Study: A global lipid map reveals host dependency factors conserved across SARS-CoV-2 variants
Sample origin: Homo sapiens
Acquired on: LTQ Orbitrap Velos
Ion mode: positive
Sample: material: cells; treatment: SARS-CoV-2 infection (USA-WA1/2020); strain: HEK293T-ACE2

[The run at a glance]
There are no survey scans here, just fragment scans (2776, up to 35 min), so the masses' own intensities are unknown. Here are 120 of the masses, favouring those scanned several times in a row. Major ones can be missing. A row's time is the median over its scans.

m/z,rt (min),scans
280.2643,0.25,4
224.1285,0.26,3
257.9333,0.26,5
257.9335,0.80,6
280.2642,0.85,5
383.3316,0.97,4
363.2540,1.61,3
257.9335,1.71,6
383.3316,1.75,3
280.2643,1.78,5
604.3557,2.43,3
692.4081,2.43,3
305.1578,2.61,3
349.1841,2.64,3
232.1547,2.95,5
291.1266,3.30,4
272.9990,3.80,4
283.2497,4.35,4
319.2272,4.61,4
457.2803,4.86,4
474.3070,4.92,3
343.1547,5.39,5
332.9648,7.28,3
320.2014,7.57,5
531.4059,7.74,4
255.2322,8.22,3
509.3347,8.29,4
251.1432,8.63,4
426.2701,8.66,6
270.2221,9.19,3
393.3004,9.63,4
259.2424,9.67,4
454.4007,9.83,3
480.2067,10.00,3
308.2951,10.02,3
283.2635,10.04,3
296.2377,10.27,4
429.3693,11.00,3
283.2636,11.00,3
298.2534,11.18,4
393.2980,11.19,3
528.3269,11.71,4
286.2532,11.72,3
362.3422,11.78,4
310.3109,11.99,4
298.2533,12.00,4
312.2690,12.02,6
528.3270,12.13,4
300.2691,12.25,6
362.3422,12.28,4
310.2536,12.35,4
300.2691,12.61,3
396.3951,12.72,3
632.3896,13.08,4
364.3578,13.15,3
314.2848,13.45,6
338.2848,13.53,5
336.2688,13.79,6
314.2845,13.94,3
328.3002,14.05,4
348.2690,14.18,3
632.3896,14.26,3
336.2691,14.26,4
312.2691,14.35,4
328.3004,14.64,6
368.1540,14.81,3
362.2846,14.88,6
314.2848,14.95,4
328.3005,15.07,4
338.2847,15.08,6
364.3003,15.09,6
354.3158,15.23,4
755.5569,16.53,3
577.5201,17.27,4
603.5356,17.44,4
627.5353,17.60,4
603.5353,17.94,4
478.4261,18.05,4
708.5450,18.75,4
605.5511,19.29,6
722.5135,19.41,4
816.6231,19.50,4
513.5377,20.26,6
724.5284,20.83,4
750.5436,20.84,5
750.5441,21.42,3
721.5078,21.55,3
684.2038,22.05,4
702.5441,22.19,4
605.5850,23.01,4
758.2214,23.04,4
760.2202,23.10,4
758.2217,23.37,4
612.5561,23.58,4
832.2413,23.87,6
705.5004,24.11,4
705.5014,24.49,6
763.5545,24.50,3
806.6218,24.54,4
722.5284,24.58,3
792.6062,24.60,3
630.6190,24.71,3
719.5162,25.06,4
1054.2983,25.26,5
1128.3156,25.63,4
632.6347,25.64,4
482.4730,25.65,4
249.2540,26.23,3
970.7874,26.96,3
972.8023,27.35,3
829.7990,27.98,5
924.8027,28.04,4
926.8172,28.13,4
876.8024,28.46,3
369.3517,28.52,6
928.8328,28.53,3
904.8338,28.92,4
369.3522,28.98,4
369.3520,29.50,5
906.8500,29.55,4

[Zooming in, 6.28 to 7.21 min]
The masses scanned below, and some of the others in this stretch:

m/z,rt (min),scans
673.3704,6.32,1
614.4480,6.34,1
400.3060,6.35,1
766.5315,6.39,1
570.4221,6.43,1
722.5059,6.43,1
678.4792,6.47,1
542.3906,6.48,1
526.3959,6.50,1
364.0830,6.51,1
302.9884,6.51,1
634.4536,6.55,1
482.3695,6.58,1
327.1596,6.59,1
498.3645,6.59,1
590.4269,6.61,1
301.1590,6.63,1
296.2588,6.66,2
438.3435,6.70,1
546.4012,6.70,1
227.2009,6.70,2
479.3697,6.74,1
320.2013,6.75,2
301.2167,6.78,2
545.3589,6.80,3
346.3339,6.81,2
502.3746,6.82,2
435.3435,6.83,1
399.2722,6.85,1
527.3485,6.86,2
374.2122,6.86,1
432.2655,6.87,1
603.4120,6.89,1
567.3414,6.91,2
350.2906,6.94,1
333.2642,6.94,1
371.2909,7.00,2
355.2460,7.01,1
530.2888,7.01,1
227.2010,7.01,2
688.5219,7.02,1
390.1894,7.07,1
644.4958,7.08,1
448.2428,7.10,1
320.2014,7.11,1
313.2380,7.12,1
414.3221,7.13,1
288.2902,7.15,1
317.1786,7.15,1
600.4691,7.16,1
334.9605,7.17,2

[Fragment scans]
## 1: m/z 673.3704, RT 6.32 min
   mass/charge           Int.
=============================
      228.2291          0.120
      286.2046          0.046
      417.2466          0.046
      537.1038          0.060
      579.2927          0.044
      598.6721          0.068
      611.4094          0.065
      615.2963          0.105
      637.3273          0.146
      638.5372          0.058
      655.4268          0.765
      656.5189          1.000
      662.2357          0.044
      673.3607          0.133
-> Ion formula probably C36H53N2O10+. Another ion of the same compound would help confirm this. Some main peaks are unassigned, so the spectrum may be mixed.

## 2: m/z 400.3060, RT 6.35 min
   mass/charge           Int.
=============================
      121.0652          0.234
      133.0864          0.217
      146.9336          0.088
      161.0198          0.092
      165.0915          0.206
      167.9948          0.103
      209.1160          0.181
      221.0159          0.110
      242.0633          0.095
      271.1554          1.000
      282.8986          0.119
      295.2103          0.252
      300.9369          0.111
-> [M+NH4]+ of C22H38O5; best candidate, uncertain: Triton X-45(n=4), CC(C)(C)CC(C)(C)c1ccc(OCCOCCOCCOCCO)cc1. A better scan would help confirm this.
Peak assignments: 121.0652 C8H9O+; 165.0915 C10H13O2+; 271.1554 C14H23O5+
Chance of each structure for C22H38O5 [M+NH4]+: Triton X-45(n=4), CC(C)(C)CC(C)(C)c1ccc(OCCOCCOCCOCCO)cc1, p=64%; none of these, p=36%

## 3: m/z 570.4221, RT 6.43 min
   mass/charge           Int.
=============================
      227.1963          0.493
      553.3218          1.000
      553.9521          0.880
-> Ion formula probably C28H60NO10+. Some main peaks are unassigned, so the spectrum may be mixed.

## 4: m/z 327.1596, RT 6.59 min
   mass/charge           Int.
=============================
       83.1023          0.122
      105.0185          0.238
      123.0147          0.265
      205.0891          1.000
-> Ion formula probably C20H23O4+. Some main peaks are unassigned, so the spectrum may be mixed.

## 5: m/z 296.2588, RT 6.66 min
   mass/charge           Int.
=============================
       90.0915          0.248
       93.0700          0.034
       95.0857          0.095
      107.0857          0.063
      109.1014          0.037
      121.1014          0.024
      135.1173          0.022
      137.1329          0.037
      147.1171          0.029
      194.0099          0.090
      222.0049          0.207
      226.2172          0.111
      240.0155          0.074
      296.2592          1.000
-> Ion formula probably C18H34NO2+.
Peak assignments: 90.0915 C4H12NO+; 93.0700 C7H9+; 95.0857 C7H11+; 107.0857 C8H11+; 109.1014 C8H13+; 121.1014 C9H13+; 135.1173 C10H15+; 137.1329 C10H17+; 147.1171 C11H15+; 226.2172 C14H28NO+ (C4H6O lost); 296.2592 C18H34NO2+ precursor

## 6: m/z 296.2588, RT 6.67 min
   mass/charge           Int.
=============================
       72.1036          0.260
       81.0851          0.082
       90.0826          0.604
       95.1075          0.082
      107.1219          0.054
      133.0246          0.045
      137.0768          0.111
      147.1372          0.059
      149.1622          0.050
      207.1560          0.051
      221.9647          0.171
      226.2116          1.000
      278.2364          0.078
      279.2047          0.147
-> Ion formula probably C18H34NO2+. Some main peaks are unassigned, so the spectrum may be mixed.

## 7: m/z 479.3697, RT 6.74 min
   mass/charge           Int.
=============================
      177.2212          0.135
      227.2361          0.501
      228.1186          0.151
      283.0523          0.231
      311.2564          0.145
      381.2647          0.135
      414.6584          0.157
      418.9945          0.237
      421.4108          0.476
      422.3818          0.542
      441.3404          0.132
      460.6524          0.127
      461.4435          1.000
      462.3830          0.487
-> Unknown.

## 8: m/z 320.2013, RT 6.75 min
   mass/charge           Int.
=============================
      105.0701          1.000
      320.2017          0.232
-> Composition C22H26NO+; not identified further.
Peak assignments: 105.0701 C8H9+; 320.2017 C22H26NO+ precursor

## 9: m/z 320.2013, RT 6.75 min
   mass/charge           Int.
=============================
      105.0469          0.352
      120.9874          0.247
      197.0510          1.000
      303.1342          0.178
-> Composition C22H26NO+; not identified further. A better scan would help confirm this. Some main peaks are unassigned, so the spectrum may be mixed.

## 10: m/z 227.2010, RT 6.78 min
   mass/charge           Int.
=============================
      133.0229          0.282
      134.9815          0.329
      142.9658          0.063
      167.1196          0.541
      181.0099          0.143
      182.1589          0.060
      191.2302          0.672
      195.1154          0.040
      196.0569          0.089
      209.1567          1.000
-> Ion formula probably C14H27O2+. A better scan would help confirm this. Some main peaks are unassigned, so the spectrum may be mixed.

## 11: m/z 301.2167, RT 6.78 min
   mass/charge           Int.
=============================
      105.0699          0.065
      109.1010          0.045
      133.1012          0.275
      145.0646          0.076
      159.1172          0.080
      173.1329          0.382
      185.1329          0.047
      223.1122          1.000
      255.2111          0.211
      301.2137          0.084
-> Composition C20H29O2+; not identified further.

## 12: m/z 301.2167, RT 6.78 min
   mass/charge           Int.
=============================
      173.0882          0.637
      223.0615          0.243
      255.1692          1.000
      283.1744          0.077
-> Composition C20H29O2+; not identified further. A better scan would help confirm this. Some main peaks are unassigned, so the spectrum may be mixed.

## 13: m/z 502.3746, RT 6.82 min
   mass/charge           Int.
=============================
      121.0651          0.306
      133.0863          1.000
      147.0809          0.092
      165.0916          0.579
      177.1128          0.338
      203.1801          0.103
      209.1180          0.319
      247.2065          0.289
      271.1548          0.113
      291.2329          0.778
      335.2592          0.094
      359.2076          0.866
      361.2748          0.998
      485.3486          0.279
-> Tentatively CCCCCCCCCc1ccc(OCCOCCOCCOCCOCCOCCO)cc1 or a related isomer (C27H48O7, [M+NH4]+).
Peak assignments: 121.0651 C8H9O+; 147.0809 C10H11O+; 165.0916 C10H13O2+; 203.1801 C15H23+; 209.1180 C12H17O3+; 247.2065 C17H27O+; 271.1548 C14H23O5+; 359.2076 C18H31O7+; 485.3486 C27H49O7+ (NH3 lost)
Chance of each structure for C27H48O7 [M+NH4]+: CCCCCCCCCc1ccc(OCCOCCOCCOCCOCCOCCO)cc1, p=21%; CCCCCCC(C)(C)c1ccc(OCCOCCOCCOCCOCCOCCO)cc1, p=9%; none of these, p=70%

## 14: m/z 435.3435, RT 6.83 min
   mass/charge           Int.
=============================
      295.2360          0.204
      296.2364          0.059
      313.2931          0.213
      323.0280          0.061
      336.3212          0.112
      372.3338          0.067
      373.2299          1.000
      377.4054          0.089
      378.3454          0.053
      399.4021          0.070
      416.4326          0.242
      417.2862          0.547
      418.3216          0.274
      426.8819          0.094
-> Ion formula probably C22H47N2O6+. Another ion of the same compound would help confirm this. Some main peaks are unassigned, so the spectrum may be mixed.

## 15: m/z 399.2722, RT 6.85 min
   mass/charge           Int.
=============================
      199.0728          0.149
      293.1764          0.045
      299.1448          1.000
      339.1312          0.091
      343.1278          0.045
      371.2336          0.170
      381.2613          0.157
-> Composition C20H40NaO6+; not identified further. Another ion of the same compound would help confirm this.

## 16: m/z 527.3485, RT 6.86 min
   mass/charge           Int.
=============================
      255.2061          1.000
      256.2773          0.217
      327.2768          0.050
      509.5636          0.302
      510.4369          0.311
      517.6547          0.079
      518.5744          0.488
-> Ion formula probably C31H47N2O5+.

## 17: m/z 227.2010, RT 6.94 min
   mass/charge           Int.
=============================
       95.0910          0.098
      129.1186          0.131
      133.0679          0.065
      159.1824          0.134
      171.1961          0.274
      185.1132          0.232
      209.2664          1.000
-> Ion formula probably C14H27O2+. Some main peaks are unassigned, so the spectrum may be mixed.

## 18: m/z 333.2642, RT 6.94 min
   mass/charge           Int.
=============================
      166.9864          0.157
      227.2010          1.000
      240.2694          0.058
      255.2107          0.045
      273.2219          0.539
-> Likely formula C18H36O5 ([M+H]+, ion C18H37O5+). A better scan would help confirm this.
Peak assignments: 227.2010 C14H27O2+
Chance of each structure for C18H36O5 [M+H]+: 2-[2-(2-hydroxyethoxy)ethoxy]ethyl dodecanoate, CCCCCCCCCCCC(=O)OCCOCCOCCO, p=11%; none of these, p=89%

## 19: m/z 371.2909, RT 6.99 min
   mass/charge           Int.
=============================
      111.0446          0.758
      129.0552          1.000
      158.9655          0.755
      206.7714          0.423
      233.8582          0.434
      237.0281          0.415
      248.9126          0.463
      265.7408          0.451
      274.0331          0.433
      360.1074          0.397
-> Ion formula probably C20H39N2O4+. Another ion of the same compound would help confirm this.

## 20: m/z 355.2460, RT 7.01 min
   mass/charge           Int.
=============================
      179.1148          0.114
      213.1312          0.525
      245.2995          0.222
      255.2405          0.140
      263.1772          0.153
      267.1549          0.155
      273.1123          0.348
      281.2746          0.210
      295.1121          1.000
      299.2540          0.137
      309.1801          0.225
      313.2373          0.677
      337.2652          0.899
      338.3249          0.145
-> Appears at about the same time as scan 18, and together they fit one molecule, C18H36O5, as [M+H]+ there and [M+Na]+ here. The ion is then C18H36NaO5+.

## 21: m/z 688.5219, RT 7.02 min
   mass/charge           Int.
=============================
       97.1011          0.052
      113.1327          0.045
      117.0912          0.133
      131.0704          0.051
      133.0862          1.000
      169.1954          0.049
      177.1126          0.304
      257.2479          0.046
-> Tentatively CCCCCCCCCCCCOCCOCCOCCOCCOCCOCCOCCOCCOCCOCCOCCO or a related isomer (C34H70O12, [M+NH4]+). Class: Organooxygen compounds.
Peak assignments: 97.1011 C7H13+; 113.1327 C8H17+; 117.0912 C6H13O2+; 131.0704 C6H11O3+; 133.0862 C6H13O3+; 169.1954 C12H25+; 177.1126 C8H17O4+; 257.2479 C16H33O2+

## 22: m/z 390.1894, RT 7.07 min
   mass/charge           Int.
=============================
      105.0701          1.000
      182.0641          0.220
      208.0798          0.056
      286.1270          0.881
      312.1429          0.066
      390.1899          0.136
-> Ion formula probably C25H28NOS+.
Peak assignments: 105.0701 C8H9+; 182.0641 C9H12NOS+; 208.0798 C11H14NOS+; 286.1270 C17H20NOS+; 312.1429 C19H22NOS+ (C6H6 lost); 390.1899 C25H28NOS+ precursor

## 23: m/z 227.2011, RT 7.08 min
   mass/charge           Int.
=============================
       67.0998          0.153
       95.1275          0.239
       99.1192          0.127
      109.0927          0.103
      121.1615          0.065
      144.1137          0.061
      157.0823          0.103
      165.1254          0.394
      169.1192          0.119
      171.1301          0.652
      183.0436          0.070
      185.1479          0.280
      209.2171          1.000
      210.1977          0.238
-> Ion formula probably C14H27O2+. A better scan would help confirm this. Some main peaks are unassigned, so the spectrum may be mixed.

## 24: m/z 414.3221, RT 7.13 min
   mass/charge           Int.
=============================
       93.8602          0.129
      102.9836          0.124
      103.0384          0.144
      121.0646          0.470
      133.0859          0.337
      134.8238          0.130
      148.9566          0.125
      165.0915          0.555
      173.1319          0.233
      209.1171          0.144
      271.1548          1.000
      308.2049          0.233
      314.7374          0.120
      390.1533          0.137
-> Composition C23H44NO5+; not identified further. A better scan would help confirm this.
Peak assignments: 103.0384 C4H7O3+; 121.0646 C8H9O+; 165.0915 C10H13O2+; 173.1319 C13H17+; 209.1171 C12H17O3+; 271.1548 C14H23O5+

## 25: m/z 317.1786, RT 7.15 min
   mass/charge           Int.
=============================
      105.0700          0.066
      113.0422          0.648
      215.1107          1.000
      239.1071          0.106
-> Likely formula C16H28O4S ([M+H]+, ion C16H29O4S+).
Peak assignments: 105.0700 C8H9+; 113.0422 C6H9S+; 215.1107 C11H19O2S+

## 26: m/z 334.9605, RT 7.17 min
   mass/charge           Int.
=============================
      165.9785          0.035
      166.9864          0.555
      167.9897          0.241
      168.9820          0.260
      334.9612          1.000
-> Reads as inorganic or metal-containing ion.

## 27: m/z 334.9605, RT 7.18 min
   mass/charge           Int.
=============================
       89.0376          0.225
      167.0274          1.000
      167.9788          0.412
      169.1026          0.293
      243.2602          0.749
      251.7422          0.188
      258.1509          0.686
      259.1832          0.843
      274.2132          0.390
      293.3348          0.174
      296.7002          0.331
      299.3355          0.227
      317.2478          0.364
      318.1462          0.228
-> Reads as inorganic or metal-containing ion. A better scan would help confirm this.

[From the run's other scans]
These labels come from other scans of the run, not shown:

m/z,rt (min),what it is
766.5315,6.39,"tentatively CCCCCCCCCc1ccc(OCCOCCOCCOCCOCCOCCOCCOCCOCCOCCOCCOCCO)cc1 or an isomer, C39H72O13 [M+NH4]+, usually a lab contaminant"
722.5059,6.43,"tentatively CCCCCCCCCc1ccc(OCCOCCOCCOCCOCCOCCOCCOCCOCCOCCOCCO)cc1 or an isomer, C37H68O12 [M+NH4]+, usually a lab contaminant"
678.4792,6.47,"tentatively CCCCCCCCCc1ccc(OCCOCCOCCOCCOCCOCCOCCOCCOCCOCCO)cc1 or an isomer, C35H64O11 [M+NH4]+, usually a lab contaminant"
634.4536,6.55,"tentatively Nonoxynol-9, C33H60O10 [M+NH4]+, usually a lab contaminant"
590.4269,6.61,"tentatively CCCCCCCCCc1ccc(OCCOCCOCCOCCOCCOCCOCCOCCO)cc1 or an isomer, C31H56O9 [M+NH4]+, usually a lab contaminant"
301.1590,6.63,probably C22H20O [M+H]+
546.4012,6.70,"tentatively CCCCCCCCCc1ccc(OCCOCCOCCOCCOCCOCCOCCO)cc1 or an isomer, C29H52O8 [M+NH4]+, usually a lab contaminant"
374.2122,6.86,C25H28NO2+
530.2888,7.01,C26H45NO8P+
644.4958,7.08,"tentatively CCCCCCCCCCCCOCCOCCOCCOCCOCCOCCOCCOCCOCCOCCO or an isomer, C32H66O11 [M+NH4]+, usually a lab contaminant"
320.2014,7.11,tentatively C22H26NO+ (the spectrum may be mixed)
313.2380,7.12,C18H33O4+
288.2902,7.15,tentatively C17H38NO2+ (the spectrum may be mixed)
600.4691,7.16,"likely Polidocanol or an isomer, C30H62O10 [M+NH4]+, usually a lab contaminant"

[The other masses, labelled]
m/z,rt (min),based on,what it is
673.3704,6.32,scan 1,tentatively C36H53N2O10+ (the spectrum may be mixed)
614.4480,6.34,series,"likely a PEG-type polymer or detergent, one of a series 44.026 Da apart in neutral mass"
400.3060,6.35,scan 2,"tentatively Triton X-45(n=4), C22H38O5 [M+NH4]+, usually a lab contaminant"
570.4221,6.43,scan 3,"tentatively C28H60NO10+ (the spectrum may be mixed), in a PEG-type series, so probably a contaminant"
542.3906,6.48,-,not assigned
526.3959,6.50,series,"likely a PEG-type polymer or detergent, one of a series 44.026 Da apart in neutral mass"
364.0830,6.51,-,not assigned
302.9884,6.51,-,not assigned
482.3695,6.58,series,"likely a PEG-type polymer or detergent, one of a series 44.026 Da apart in neutral mass"
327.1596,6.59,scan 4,tentatively C20H23O4+ (the spectrum may be mixed)
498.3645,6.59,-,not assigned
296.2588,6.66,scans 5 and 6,tentatively C18H34NO2+
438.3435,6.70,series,"likely a PEG-type polymer or detergent, one of a series 44.026 Da apart in neutral mass"
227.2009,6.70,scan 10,tentatively C14H27O2+ (the spectrum may be mixed)
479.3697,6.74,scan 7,not assigned
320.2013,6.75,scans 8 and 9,C22H26NO+
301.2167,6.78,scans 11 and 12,probably C20H29O2+
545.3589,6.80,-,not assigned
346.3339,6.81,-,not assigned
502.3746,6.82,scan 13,"tentatively CCCCCCCCCc1ccc(OCCOCCOCCOCCOCCOCCO)cc1 or an isomer, C27H48O7 [M+NH4]+, usually a lab contaminant"
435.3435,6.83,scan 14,tentatively C22H47N2O6+ (the spectrum may be mixed)
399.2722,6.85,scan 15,probably C20H40NaO6+
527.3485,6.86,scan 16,tentatively C31H47N2O5+
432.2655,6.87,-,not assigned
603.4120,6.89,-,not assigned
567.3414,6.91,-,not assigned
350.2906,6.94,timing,probably [M+NH4]+ of the molecule that gives 333.2642 (C18H36O5)
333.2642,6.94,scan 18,probably C18H36O5 [M+H]+
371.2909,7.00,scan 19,tentatively C20H39N2O4+
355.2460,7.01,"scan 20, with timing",probably [M+Na]+ of the molecule that gives 333.2642 (C18H36O5)
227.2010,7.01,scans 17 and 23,tentatively C14H27O2+ (the spectrum may be mixed)
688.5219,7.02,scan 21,"tentatively CCCCCCCCCCCCOCCOCCOCCOCCOCCOCCOCCOCCOCCOCCOCCO or an isomer, C34H70O12 [M+NH4]+, usually a lab contaminant"
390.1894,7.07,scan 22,tentatively C25H28NOS+
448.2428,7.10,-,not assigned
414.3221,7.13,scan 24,probably C23H44NO5+
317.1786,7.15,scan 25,probably C16H28O4S [M+H]+
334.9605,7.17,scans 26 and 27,probably an inorganic or metal-containing ion

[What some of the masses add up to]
- At 6.94 min, 3 masses probably come from one molecule, C18H36O5: 333.2642 [M+H]+, 355.2460 [M+Na]+ and 350.2906 [M+NH4]+.